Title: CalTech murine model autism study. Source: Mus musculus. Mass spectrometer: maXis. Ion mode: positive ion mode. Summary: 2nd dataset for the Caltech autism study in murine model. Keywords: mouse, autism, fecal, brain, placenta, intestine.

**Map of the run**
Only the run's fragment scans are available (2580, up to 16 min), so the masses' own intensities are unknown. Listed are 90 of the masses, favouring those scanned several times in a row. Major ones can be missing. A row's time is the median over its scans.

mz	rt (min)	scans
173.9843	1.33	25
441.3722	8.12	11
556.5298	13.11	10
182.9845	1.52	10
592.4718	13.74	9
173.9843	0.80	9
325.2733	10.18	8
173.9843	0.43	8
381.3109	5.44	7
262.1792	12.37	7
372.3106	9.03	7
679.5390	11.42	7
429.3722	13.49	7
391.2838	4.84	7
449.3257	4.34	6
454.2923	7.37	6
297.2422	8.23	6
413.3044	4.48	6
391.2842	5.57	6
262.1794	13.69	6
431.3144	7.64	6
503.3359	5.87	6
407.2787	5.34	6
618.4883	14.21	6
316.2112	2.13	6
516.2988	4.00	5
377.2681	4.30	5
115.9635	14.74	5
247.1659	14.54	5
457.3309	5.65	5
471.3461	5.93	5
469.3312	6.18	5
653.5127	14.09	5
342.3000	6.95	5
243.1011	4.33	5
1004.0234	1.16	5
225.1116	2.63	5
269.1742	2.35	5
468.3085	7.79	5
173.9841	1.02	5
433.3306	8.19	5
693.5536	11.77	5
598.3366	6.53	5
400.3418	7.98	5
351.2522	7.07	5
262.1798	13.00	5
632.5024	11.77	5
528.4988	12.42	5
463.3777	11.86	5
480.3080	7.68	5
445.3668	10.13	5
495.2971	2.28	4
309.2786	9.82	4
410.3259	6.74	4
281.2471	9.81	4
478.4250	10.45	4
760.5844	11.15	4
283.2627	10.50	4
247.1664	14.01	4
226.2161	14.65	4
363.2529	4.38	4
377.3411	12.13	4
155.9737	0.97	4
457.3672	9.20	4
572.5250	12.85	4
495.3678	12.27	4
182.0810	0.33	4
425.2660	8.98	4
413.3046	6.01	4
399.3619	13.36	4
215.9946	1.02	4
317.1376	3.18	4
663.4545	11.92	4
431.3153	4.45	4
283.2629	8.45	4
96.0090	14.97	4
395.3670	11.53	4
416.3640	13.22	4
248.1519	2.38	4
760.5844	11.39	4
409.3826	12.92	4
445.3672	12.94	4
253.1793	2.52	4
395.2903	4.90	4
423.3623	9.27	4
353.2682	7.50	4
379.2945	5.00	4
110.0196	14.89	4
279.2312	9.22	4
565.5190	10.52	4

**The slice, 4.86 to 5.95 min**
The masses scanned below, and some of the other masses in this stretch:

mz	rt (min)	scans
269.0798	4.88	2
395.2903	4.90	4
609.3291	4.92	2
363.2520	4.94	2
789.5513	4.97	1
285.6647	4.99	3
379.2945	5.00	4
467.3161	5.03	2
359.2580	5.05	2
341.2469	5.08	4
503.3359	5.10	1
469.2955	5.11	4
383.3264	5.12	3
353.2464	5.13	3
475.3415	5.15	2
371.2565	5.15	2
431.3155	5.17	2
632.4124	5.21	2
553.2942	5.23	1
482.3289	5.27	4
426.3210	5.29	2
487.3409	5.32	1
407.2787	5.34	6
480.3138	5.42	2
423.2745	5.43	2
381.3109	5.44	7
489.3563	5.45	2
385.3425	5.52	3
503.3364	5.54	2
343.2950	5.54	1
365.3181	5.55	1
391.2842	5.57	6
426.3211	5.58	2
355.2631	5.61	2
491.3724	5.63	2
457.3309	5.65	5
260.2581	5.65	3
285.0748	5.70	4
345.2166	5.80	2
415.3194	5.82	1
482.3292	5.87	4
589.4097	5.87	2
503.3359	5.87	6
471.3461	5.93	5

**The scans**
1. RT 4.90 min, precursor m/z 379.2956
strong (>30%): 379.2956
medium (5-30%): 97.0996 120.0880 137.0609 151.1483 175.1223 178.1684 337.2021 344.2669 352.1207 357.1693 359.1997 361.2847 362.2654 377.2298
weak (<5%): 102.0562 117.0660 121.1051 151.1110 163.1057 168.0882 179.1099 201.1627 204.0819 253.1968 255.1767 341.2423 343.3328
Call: Mass differences fit H2O to 361.2847. Tentative composition C22H39N2O3+.

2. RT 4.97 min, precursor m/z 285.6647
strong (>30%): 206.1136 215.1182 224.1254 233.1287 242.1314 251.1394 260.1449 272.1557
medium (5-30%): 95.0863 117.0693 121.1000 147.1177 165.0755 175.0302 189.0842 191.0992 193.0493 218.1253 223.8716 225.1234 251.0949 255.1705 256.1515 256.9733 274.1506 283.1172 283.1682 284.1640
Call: Not annotated.

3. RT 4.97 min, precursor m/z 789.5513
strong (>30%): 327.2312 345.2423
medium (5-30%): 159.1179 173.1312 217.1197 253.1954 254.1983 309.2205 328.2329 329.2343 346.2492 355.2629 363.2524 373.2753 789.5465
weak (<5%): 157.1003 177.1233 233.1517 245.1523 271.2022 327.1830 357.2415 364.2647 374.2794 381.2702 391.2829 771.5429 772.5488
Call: Tentative composition C46H77O10+. This scan alone may not settle the call. (p = 0.69).
Chance of each structure for C23H38O5 [2M+H]+:
  Norcholic acid, CC(CC(=O)O)C1CCC2C3C(O)CC4CC(O)CCC4(C)C3CC(O)C12C 24%
  Noravicholic acid, CC(CC(=O)O)C1C(O)CC2C3C(O)CC4CC(O)CCC4(C)C3CCC21C 6%
  not listed 70%

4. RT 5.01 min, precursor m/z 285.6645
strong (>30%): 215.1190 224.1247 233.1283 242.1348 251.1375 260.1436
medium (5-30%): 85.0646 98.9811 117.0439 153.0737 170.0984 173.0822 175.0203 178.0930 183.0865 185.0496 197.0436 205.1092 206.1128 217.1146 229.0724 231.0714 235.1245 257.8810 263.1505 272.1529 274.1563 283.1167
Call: Fragments with one fitting formula: 85.0646 C5H9O+.

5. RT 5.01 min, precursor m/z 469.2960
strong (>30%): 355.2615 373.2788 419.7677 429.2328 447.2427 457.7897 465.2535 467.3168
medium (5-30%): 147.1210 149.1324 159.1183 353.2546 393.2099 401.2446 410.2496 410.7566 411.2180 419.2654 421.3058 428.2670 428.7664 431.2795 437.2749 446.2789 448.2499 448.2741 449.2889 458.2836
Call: Mass differences fit HF to 449.2889. Fragments with one fitting formula: 149.1324 C11H17+.

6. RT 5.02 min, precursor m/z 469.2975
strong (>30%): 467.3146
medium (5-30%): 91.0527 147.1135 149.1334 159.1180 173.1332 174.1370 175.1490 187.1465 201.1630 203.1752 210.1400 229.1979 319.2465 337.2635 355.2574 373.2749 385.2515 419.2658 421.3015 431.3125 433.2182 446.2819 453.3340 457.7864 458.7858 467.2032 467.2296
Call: Unknown.

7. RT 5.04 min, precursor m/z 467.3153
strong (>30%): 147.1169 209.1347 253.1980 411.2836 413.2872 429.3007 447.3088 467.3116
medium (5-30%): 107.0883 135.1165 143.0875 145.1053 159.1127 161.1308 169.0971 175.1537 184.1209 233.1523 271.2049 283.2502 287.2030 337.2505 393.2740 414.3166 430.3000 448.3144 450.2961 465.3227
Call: Peaks explained: 337.2505 C24H33O+, 233.1523 C15H21O2+, 147.1169 C11H15+, 135.1165 C10H15+. Tentative composition C30H43O4+. Much of the strong signal is not assigned to this ion.

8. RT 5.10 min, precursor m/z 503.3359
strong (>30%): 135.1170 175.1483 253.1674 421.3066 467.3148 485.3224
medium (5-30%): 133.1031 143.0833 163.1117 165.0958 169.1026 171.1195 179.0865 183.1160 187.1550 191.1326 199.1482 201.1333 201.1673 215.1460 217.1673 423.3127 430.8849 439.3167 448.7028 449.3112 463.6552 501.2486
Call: Mass differences fit 2 H2O to 467.3148. The ion is C30H47O6+.

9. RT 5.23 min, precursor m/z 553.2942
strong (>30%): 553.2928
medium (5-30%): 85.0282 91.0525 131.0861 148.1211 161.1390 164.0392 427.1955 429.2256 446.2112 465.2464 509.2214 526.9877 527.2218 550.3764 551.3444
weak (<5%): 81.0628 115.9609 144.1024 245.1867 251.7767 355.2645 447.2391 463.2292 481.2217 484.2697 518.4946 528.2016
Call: Fragments with one fitting formula: 161.1390 C6H17N4O+, 85.0282 C4H5O2+.

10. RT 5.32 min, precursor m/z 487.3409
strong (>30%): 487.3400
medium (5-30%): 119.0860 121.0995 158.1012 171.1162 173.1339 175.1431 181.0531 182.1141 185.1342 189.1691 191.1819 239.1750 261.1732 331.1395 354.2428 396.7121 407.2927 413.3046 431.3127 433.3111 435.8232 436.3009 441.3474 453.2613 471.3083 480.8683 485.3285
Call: The ion is C30H47O5+.

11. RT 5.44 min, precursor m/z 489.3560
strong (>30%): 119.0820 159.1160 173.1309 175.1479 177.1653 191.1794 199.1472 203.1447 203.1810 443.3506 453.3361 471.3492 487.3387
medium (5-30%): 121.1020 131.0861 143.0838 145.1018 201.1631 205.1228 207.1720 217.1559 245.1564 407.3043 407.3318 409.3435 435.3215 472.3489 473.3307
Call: Mass differences fit CH2O2 to 443.3506. The ion is C30H49O5+.

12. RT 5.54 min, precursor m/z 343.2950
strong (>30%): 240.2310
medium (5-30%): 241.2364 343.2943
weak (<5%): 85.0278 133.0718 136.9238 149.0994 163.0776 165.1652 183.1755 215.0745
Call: The ion is C19H39N2O3+. (p = 0.98) Likely class: Carboxylic acids and derivatives. This scan alone may not settle the call.

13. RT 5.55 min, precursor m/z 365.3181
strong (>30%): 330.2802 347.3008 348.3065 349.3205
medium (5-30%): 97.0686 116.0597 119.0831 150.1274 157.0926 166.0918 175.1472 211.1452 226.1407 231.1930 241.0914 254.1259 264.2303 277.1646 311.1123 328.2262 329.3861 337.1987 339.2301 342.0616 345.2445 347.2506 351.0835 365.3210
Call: Mass differences fit H2O + NH3 to 330.2802. Fragments with one fitting formula: 150.1274 C10H16N+.

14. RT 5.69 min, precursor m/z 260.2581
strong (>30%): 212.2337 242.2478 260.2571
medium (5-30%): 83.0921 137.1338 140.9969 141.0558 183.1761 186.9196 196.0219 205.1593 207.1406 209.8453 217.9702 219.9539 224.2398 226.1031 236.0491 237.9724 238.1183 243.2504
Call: Mass differences fit H2O to 242.2478. Ion C15H34NO2+, likely [M+H]+ of C15H33NO2; structure open.

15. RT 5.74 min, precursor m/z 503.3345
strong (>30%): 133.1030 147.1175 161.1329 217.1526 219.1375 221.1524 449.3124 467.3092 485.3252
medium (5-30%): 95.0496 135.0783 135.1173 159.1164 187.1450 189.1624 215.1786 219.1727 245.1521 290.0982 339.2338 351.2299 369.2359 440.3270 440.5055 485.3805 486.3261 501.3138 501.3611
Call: Fragments with one fitting formula: 159.1164 C12H15+.

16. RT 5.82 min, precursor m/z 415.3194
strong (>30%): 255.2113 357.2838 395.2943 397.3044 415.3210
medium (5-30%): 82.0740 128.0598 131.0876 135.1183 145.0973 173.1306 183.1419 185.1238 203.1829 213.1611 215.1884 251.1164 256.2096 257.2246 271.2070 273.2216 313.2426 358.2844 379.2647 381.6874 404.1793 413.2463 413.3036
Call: Tentative composition C27H43O3+. Much of the strong signal is not assigned to this ion.

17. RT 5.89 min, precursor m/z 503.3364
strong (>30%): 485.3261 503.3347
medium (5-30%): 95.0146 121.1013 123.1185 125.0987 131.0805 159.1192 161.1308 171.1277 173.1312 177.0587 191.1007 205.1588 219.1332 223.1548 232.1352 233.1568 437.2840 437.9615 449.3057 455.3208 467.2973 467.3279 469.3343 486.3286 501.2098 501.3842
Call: Mass differences fit H2O to 485.3261. Assigned ions: 485.3261 C30H45O5+, 205.1588 C14H21O+, 173.1312 C13H17+, 121.1013 C9H13+. The ion is C30H47O6+. Much of the strong signal is not assigned to this ion.

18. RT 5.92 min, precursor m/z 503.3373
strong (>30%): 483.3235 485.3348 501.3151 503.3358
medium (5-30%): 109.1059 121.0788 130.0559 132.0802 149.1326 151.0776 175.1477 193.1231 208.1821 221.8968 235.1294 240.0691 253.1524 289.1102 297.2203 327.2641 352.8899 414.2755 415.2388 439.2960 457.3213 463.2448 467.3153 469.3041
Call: Mass differences fit 2 H2O to 467.3153. The ion is C30H47O6+. This scan alone may not settle the call. Much of the strong signal is not assigned to this ion.

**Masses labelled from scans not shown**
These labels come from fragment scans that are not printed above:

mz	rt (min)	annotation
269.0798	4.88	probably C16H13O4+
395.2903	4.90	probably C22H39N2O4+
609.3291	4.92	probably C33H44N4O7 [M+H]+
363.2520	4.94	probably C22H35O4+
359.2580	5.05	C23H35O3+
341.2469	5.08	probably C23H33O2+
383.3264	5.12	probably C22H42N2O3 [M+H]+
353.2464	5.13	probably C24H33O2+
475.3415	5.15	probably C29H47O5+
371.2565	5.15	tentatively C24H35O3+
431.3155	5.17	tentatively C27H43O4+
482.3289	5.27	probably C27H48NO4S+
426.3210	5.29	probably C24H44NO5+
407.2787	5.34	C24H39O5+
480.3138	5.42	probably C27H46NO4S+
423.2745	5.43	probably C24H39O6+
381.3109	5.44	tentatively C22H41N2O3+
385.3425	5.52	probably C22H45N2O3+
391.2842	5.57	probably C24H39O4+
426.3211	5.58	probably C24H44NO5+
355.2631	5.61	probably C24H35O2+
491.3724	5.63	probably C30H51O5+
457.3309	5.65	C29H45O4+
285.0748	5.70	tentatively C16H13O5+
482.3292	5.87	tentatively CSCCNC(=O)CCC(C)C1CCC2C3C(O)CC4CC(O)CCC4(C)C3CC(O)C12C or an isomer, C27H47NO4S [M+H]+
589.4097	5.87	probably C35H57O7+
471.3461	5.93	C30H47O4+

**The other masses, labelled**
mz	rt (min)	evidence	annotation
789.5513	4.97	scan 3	tentatively C46H77O10+
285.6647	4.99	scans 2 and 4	not assigned
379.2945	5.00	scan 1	tentatively C22H39N2O3+
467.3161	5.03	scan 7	tentatively C30H43O4+ (the spectrum may be mixed)
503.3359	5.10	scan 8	probably C30H47O6+
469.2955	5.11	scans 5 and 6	not assigned
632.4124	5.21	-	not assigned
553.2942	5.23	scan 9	not assigned
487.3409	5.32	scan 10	probably C30H47O5+
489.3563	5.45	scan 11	probably C30H49O5+
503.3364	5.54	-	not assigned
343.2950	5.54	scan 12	probably C19H39N2O3+
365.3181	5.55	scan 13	not assigned
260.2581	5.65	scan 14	probably C15H33NO2 [M+H]+
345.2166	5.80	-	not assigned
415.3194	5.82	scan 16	tentatively C27H43O3+ (the spectrum may be mixed)
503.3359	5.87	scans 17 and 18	probably C30H47O6+ (the spectrum may be mixed)